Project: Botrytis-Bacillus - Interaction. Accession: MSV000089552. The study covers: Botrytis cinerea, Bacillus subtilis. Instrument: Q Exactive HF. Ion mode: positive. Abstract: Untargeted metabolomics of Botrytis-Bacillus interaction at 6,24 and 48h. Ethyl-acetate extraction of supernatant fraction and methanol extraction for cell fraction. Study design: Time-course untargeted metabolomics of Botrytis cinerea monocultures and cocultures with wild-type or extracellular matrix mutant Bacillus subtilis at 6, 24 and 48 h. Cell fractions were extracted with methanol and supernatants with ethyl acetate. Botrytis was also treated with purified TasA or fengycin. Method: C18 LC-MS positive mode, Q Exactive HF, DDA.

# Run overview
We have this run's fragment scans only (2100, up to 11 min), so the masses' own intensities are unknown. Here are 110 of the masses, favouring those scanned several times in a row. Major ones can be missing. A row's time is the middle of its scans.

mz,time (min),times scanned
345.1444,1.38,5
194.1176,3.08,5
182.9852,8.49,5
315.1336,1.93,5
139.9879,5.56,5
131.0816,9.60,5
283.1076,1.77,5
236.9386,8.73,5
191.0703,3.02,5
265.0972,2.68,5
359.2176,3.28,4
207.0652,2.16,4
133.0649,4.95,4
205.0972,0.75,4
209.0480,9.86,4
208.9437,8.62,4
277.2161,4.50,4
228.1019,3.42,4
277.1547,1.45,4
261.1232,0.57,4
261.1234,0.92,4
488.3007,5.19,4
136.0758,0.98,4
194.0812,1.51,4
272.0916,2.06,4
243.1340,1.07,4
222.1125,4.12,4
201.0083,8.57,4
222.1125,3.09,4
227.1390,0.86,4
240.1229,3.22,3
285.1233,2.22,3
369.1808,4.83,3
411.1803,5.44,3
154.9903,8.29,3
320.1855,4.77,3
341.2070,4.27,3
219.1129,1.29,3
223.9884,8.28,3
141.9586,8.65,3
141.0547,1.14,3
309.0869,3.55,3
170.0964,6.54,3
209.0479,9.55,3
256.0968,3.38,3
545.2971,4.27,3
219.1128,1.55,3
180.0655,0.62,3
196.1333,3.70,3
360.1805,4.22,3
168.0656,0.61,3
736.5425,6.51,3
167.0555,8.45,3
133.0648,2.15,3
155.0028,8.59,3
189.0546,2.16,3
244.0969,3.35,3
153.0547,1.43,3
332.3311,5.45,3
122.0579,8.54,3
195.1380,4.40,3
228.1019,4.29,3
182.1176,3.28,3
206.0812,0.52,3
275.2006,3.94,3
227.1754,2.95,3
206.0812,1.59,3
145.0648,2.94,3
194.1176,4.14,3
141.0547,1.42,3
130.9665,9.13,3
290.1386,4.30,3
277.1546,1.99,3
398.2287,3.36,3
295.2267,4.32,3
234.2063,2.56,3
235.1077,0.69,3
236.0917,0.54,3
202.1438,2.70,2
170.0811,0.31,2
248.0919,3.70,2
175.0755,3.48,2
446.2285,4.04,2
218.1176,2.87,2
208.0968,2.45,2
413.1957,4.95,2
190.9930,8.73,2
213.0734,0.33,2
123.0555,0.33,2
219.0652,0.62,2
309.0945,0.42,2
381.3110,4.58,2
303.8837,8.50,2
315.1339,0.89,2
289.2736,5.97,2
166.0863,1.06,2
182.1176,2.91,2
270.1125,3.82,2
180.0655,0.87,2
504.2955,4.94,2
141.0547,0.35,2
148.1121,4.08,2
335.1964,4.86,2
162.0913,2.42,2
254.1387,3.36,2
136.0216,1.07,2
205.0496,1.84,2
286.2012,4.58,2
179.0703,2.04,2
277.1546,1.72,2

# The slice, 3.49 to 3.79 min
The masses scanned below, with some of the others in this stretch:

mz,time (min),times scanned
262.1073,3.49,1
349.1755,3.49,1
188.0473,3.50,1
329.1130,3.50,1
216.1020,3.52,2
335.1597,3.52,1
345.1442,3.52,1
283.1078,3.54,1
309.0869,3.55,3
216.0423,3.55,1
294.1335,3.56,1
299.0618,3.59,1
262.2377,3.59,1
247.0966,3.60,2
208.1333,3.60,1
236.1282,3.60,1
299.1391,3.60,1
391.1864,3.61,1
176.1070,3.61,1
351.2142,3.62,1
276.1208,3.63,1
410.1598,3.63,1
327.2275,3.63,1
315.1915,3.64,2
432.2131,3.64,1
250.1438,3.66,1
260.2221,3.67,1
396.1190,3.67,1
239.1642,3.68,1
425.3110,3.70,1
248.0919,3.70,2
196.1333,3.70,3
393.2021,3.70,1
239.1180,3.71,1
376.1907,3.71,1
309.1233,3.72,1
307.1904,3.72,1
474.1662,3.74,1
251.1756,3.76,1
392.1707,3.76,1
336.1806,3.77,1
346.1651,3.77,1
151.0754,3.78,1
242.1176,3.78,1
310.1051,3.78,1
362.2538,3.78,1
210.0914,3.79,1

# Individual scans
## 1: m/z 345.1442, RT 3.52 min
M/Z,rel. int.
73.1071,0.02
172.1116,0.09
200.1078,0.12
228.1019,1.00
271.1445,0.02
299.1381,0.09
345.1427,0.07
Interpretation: C18H21N2O5+; most likely C18H20N2O5 as [M+H]+. No structure assigned. Confidence 0.89.
Annotated peaks:
- 172.1116 C12H14N+
- 200.1078 C13H14NO+
- 228.1019 C14H14NO2+
- 345.1427 C18H21N2O5+ (precursor)

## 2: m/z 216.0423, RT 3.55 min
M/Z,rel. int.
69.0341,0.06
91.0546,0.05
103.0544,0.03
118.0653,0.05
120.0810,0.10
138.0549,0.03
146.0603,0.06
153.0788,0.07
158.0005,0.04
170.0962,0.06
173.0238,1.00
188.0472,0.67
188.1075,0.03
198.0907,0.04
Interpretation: [M+H]+ of C9H10ClNO3; a weak lead is N-(4-chloro-2,5-dimethoxyphenyl)formamide, COc1cc(NC=O)c(OC)cc1Cl or something close to it. Confidence 0.50. Likely class: Benzene and substituted derivatives.
Candidates for C9H10ClNO3 [M+H]+, with the chance of each:
- N-(4-chloro-2,5-dimethoxyphenyl)formamide, COc1cc(NC=O)c(OC)cc1Cl, p=0.34
- not listed, p=0.66
Annotated peaks:
- 69.0341 C4H5O+
- 91.0546 C7H7+
- 118.0653 C8H8N+ (loss of CH3ClO3)
- 120.0810 C8H10N+ (loss of CHClO3)
- 146.0603 C9H8NO+
- 173.0238 C7H8ClNO2+•
- 188.0472 C8H11ClNO2+ (loss of CO)

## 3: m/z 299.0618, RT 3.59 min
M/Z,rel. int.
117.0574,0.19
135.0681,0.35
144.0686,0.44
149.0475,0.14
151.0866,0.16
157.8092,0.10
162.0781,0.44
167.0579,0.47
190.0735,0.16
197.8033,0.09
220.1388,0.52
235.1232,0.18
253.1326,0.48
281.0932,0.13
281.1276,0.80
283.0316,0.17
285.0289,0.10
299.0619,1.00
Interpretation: No confident match or formula.

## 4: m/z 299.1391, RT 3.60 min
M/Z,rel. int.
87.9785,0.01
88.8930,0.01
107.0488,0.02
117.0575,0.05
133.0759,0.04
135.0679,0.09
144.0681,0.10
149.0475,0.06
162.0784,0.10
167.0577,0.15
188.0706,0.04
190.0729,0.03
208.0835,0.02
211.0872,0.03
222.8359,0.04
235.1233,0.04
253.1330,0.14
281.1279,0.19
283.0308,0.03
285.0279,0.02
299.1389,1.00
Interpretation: Ion formula C17H19N2O3+; adduct and structure open. Confidence 0.99.
Annotated peaks:
- 107.0488 C7H7O+
- 117.0575 C8H7N+•
- 133.0759 C8H9N2+
- 135.0679 C8H9NO+•
- 144.0681 C9H8N2+•
- 149.0475 C8H7NO2+•
- 162.0784 C9H10N2O+•
- 167.0577 C8H9NO3+•
- 188.0706 C11H10NO2+
- 211.0872 C13H11N2O+ (loss of C4H8O2)
- 235.1233 C16H15N2+ (loss of CH2O2 + H2O)
- 253.1330 C16H17N2O+ (loss of CH2O2)
- 299.1389 C17H19N2O3+ (precursor)

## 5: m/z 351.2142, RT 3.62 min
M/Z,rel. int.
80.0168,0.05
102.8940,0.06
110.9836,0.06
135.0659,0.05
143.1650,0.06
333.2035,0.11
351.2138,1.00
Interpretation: Ion formula probably C18H32NaO5+. This ion alone may not settle the call. Confidence 0.80.
Annotated peaks:
- 135.0659 C5H11O4+
- 333.2035 C18H30NaO4+ (loss of H2O)
- 351.2138 C18H32NaO5+ (precursor)

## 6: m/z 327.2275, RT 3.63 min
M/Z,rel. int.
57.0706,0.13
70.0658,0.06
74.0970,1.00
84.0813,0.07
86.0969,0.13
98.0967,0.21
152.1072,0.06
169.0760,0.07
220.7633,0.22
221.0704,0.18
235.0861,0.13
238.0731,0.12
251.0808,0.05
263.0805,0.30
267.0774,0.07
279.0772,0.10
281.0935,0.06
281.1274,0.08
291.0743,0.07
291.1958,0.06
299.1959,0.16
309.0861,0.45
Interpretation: Losses from the precursor: C2H4 to 299.1959. By mass alone: 152.1072 C9H14NO+, 98.0967 C6H12N+, 86.0969 C5H12N+, 84.0813 C5H10N+.

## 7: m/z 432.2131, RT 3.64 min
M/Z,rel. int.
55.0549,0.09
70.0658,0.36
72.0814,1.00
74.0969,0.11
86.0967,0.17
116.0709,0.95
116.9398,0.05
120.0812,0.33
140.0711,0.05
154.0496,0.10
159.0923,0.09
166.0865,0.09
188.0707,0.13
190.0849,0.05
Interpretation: Ion formula probably C22H30N3O6+. Confidence 0.51.
Annotated peaks:
- 55.0549 C4H7+
- 70.0658 C4H8N+
- 72.0814 C4H10N+
- 74.0969 C4H12N+
- 86.0967 C5H12N+
- 116.0709 C5H10NO2+
- 120.0812 C8H10N+
- 140.0711 C7H10NO2+
- 154.0496 C7H8NO3+
- 159.0923 C10H11N2+
- 166.0865 C9H12NO2+
- 188.0707 C11H10NO2+

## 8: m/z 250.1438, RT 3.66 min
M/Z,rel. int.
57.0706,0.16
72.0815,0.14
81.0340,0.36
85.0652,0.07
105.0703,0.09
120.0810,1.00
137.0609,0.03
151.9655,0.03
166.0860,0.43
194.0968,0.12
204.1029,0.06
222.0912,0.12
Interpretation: Ion formula C14H20NO3+; adduct and structure open. Confidence 1.00. Likely class: Carboxylic acids and derivatives.
Annotated peaks:
- 57.0706 C4H9+
- 72.0815 C4H10N+
- 81.0340 C5H5O+
- 85.0652 C5H9O+
- 105.0703 C8H9+
- 120.0810 C8H10N+
- 166.0860 C9H12NO2+ (loss of C5H8O)
- 204.1029 C12H14NO2+ (loss of C2H6O)

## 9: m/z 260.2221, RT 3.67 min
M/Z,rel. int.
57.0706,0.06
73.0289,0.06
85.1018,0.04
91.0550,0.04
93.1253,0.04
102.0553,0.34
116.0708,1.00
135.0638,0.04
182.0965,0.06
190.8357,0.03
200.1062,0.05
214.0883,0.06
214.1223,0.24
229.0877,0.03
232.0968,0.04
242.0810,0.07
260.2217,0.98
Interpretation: C14H30NO3+; most likely C14H29NO3 as [M+H]+. No structure assigned. Confidence 0.85.
Annotated peaks:
- 57.0706 C4H9+
- 73.0289 C3H5O2+
- 85.1018 C6H13+
- 102.0553 C4H8NO2+
- 116.0708 C5H10NO2+
- 260.2217 C14H30NO3+ (precursor)

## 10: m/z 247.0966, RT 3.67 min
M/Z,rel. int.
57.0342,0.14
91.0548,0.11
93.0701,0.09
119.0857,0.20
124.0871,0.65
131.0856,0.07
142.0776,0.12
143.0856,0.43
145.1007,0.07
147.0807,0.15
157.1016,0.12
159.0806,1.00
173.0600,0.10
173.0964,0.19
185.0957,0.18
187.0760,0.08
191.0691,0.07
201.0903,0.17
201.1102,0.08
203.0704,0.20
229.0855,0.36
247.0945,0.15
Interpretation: Ion formula C14H15O4+; adduct and structure open. Confidence 1.00.
Candidates for C14H14O4 [M+H]+, with the chance of each:
- Cc1c2c(cc3c1C(=O)C(C)(O)C3)C(=O)OCC2, p=0.08
- 7-hydroxy-4,8-dimethyl-6-propanoylchromen-2-one, CCC(=O)c1cc2c(C)cc(=O)oc2c(C)c1O, p=0.03
- not listed, p=0.89
Annotated peaks:
- 57.0342 C3H5O+
- 91.0548 C7H7+
- 93.0701 C7H9+
- 119.0857 C9H11+
- 131.0856 C10H11+
- 142.0776 C11H10+•
- 143.0856 C11H11+
- 145.1007 C11H13+
- 147.0807 C10H11O+
- 157.1016 C12H13+ (loss of C2H2O4)
- 159.0806 C11H11O+ (loss of C3H4O3)
- 173.0600 C11H9O2+ (loss of C3H6O2)
- 173.0964 C12H13O+ (loss of C2H2O3)
- 185.0957 C13H13O+ (loss of CH2O3)
- 187.0760 C12H11O2+ (loss of C2H4O2)
- 203.0704 C12H11O3+ (loss of C2H4O)
- 229.0855 C14H13O3+ (loss of H2O)
- 247.0945 C14H15O4+ (precursor)

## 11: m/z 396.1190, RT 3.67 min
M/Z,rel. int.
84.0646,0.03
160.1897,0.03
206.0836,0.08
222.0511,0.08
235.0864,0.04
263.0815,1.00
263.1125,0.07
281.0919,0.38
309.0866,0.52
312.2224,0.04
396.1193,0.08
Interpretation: C20H18N3O6+; most likely C20H17N3O6 as [M+H]+. No structure assigned. Confidence 0.93.
Candidates for C20H17N3O6 [M+H]+, with the chance of each:
- O=C(NC(CO)C(=O)O)c1cc2c([nH]c3ccccc32)c(-c2ccc(CO)o2)n1 (in silico), p=0.20
- not listed, p=0.80
Annotated peaks:
- 222.0511 C9H8N3O4+
- 263.0815 C16H11N2O2+
- 281.0919 C16H13N2O3+
- 309.0866 C17H13N2O4+ (loss of C3H5NO2)
- 396.1193 C20H18N3O6+ (precursor)

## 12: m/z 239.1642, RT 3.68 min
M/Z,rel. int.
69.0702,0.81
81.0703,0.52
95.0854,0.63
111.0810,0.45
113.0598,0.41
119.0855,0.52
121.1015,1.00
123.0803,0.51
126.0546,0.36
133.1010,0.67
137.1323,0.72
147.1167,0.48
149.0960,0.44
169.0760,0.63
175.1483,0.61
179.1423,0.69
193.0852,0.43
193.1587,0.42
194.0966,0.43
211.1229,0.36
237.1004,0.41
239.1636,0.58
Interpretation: C14H23O3+; most likely C14H22O3 as [M+H]+. No structure assigned. Confidence 0.84.
Annotated peaks:
- 69.0702 C5H9+
- 81.0703 C6H9+
- 95.0854 C7H11+
- 111.0810 C7H11O+
- 113.0598 C6H9O2+
- 119.0855 C9H11+
- 121.1015 C9H13+
- 123.0803 C8H11O+
- 133.1010 C10H13+
- 137.1323 C10H17+
- 147.1167 C11H15+ (loss of C3H8O3)
- 149.0960 C10H13O+ (loss of C4H10O2)
- 175.1483 C13H19+ (loss of CH2O2 + H2O)
- 193.1587 C13H21O+ (loss of CH2O2)
- 239.1636 C14H23O3+ (precursor)

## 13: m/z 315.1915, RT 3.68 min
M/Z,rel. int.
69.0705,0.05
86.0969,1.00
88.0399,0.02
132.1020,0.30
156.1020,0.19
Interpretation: C15H27N2O5+; most likely C15H26N2O5 as [M+H]+. No structure assigned. Confidence 0.98. Likely class: Carboxylic acids and derivatives.
Annotated peaks:
- 69.0705 C5H9+
- 86.0969 C5H12N+
- 132.1020 C6H14NO2+
- 156.1020 C8H14NO2+

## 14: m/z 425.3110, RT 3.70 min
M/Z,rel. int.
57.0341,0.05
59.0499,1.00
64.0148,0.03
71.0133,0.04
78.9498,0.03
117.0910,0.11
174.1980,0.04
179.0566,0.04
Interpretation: C21H44O8, seen as [M+H]+; assigned to PPG (7), CC(O)COC(C)COC(C)COC(C)COC(C)COC(C)COC(C)CO. Confidence 0.96. Likely class: Organooxygen compounds.
Candidates for C21H44O8 [M+H]+, with the chance of each:
- PPG (7), CC(O)COC(C)COC(C)COC(C)COC(C)COC(C)COC(C)CO, p=0.96
- not listed, p=0.04
Annotated peaks:
- 57.0341 C3H5O+
- 59.0499 C3H7O+
- 117.0910 C6H13O2+

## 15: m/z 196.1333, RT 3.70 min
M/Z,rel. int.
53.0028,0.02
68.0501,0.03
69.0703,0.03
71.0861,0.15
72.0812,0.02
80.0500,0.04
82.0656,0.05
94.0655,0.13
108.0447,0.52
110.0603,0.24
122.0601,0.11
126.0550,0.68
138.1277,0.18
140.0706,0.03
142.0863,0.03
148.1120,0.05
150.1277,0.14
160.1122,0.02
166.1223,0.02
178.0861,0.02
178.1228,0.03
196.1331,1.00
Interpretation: Ion formula C11H18NO2+; adduct and structure open. Confidence 1.00.
Annotated peaks:
- 68.0501 C4H6N+
- 69.0703 C5H9+
- 71.0861 C5H11+
- 80.0500 C5H6N+
- 82.0656 C5H8N+
- 94.0655 C6H8N+
- 108.0447 C6H6NO+ (loss of C5H12O)
- 110.0603 C6H8NO+ (loss of C5H10O)
- 122.0601 C7H8NO+ (loss of C4H10O)
- 126.0550 C6H8NO2+ (loss of C5H10)
- 138.1277 C9H16N+ (loss of C2H2O2)
- 140.0706 C7H10NO2+ (loss of C4H8)
- 142.0863 C7H12NO2+ (loss of C4H6)
- 148.1120 C10H14N+ (loss of CH4O2)
- 150.1277 C10H16N+ (loss of CH2O2)
- 178.1228 C11H16NO+ (loss of H2O)
- 196.1331 C11H18NO2+ (precursor)

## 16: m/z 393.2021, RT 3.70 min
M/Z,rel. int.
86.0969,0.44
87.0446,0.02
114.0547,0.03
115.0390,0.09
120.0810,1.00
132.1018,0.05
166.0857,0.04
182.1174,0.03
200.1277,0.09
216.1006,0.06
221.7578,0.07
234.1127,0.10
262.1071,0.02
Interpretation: C20H29N2O6+; most likely C20H28N2O6 as [M+H]+. No structure assigned. Confidence 0.99. Likely class: Carboxylic acids and derivatives.
Candidates for C20H28N2O6 [M+H]+, with the chance of each:
- CC(C)CC(NC(=O)C(Cc1ccccc1)NC(=O)CCCC(=O)O)C(=O)O (in silico), p=0.16
- not listed, p=0.84
Annotated peaks:
- 86.0969 C5H12N+
- 115.0390 C5H7O3+
- 120.0810 C8H10N+
- 132.1018 C6H14NO2+
- 200.1277 C10H18NO3+
- 234.1127 C13H16NO3+

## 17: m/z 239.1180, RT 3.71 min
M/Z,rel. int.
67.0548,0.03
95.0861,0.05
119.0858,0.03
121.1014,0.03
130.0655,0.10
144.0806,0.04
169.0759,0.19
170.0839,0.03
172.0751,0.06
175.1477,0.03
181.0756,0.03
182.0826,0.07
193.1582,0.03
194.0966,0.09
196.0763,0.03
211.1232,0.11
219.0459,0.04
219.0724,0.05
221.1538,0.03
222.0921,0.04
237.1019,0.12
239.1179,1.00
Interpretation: C15H15N2O+; most likely C15H14N2O as [M+H]+. No structure assigned. Confidence 0.75.
Annotated peaks:
- 67.0548 C5H7+
- 95.0861 C7H11+
- 119.0858 C9H11+
- 130.0655 C9H8N+
- 144.0806 C10H10N+ (loss of C5H5NO)
- 169.0759 C11H9N2+ (loss of C4H6O)
- 170.0839 C11H10N2+•
- 172.0751 C11H10NO+ (loss of C4H5N)
- 181.0756 C12H9N2+ (loss of C3H6O)
- 194.0966 C14H12N+ (loss of CH3NO)
- 196.0763 C13H10NO+ (loss of C2H5N)
- 211.1232 C14H15N2+ (loss of CO)
- 222.0921 C15H12NO+ (loss of NH3)
- 239.1179 C15H15N2O+ (precursor)

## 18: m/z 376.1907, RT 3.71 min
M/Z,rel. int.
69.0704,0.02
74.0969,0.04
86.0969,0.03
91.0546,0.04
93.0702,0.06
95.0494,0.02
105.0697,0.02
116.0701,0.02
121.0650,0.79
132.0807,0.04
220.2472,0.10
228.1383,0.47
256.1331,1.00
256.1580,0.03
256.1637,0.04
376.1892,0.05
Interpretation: Ion formula probably C24H26NO3+. Confidence 0.77.
Annotated peaks:
- 93.0702 C7H9+
- 121.0650 C8H9O+
- 132.0807 C9H10N+
- 228.1383 C15H18NO+
- 256.1331 C16H18NO2+
- 376.1892 C24H26NO3+ (precursor)

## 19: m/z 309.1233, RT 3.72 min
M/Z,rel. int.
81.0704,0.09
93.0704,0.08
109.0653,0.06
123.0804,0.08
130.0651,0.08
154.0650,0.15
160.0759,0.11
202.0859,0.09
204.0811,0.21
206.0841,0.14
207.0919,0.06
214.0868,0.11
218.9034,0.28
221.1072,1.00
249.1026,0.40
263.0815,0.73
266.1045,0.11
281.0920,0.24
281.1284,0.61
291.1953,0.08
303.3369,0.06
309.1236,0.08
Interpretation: C18H17N2O3+; most likely C18H16N2O3 as [M+H]+. No structure assigned. Confidence 0.76.
Annotated peaks:
- 81.0704 C6H9+
- 93.0704 C7H9+
- 109.0653 C7H9O+
- 123.0804 C8H11O+
- 130.0651 C9H8N+
- 154.0650 C11H8N+
- 160.0759 C10H10NO+
- 202.0859 C12H12NO2+
- 204.0811 C15H10N+
- 206.0841 C14H10N2+•
- 207.0919 C14H11N2+
- 214.0868 C13H12NO2+ (loss of C5H5NO)
- 221.1072 C15H13N2+ (loss of C3H4O3)
- 249.1026 C16H13N2O+ (loss of C2H4O2)
- 263.0815 C16H11N2O2+ (loss of C2H6O)
- 266.1045 C16H14N2O2+•
- 281.0920 C16H13N2O3+ (loss of C2H4)
- 281.1284 C17H17N2O2+ (loss of CO)
- 309.1236 C18H17N2O3+ (precursor)

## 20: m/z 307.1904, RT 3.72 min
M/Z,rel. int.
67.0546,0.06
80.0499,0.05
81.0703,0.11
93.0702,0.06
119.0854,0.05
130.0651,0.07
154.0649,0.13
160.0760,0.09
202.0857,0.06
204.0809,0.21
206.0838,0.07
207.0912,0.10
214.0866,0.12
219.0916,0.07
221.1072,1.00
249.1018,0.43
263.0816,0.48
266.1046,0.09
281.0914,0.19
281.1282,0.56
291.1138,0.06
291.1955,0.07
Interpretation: Likely calcium adduct ion: CaC12H31N2O4+. Confidence 0.51.

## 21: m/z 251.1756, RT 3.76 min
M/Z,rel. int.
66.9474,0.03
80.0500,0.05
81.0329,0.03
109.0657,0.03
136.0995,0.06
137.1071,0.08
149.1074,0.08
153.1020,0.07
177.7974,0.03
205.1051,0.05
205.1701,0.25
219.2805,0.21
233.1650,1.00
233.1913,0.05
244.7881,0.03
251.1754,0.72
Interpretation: C14H23N2O2+; most likely C14H22N2O2 as [M+H]+. No structure assigned. Confidence 0.88.
Annotated peaks:
- 80.0500 C5H6N+
- 137.1071 C8H13N2+
- 149.1074 C9H13N2+
- 153.1020 C8H13N2O+ (loss of C6H10O)
- 205.1701 C13H21N2+ (loss of CH2O2)
- 233.1650 C14H21N2O+ (loss of H2O)
- 251.1754 C14H23N2O2+ (precursor)

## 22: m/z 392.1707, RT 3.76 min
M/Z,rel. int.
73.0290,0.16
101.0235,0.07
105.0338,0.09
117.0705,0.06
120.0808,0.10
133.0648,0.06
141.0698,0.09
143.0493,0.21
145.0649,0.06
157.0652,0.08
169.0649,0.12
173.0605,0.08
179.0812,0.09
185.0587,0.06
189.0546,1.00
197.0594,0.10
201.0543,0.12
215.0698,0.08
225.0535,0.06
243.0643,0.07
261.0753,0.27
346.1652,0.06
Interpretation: Ion formula C20H26NO7+; adduct and structure open. Confidence 0.98.
Annotated peaks:
- 73.0290 C3H5O2+
- 101.0235 C4H5O3+
- 105.0338 C7H5O+
- 117.0705 C9H9+
- 120.0808 C8H10N+
- 133.0648 C9H9O+
- 141.0698 C11H9+
- 143.0493 C10H7O+
- 145.0649 C10H9O+
- 157.0652 C11H9O+
- 169.0649 C12H9O+
- 173.0605 C11H9O2+
- 189.0546 C11H9O3+
- 197.0594 C13H9O2+
- 201.0543 C12H9O3+
- 215.0698 C13H11O3+
- 261.0753 C14H13O5+
- 346.1652 C19H24NO5+ (loss of CH2O2)

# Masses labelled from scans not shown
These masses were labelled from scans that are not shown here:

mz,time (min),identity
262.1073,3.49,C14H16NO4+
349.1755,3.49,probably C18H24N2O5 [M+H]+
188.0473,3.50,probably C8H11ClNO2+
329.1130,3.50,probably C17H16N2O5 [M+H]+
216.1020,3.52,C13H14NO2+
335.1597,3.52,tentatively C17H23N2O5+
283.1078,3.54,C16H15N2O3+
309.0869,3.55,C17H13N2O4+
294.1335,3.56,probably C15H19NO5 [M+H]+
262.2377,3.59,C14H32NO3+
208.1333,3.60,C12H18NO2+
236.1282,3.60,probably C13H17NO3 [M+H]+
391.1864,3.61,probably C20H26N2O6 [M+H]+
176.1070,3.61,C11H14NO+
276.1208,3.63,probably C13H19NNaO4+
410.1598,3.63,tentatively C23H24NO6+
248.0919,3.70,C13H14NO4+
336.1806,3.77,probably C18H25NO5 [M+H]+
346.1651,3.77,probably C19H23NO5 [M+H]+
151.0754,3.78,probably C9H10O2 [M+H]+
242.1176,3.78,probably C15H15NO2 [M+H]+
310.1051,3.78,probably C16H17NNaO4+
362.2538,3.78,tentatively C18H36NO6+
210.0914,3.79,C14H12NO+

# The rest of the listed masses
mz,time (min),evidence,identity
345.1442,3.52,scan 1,probably C18H20N2O5 [M+H]+
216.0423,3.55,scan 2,"tentatively N-(4-chloro-2,5-dimethoxyphenyl)formamide or an isomer, C9H10ClNO3 [M+H]+"
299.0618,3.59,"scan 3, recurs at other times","unknown (perhaps background, or a peak's tail)"
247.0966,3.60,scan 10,C14H15O4+
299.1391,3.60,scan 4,C17H19N2O3+
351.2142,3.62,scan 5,tentatively C18H32NaO5+
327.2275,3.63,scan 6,unknown
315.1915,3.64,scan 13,probably C15H26N2O5 [M+H]+
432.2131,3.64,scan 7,tentatively C22H30N3O6+
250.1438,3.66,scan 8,C14H20NO3+
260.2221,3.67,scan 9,probably C14H29NO3 [M+H]+
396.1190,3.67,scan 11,probably C20H17N3O6 [M+H]+
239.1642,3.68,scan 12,probably C14H22O3 [M+H]+
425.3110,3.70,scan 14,"PPG (7), C21H44O8 [M+H]+, usually a lab contaminant"
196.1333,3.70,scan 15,C11H18NO2+
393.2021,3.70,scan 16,probably C20H28N2O6 [M+H]+
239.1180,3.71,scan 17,probably C15H14N2O [M+H]+
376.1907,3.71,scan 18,tentatively C24H26NO3+
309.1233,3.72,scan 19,probably C18H16N2O3 [M+H]+
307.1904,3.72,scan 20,probably a calcium adduct ion
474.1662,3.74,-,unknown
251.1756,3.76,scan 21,probably C14H22N2O2 [M+H]+
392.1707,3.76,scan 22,C20H26NO7+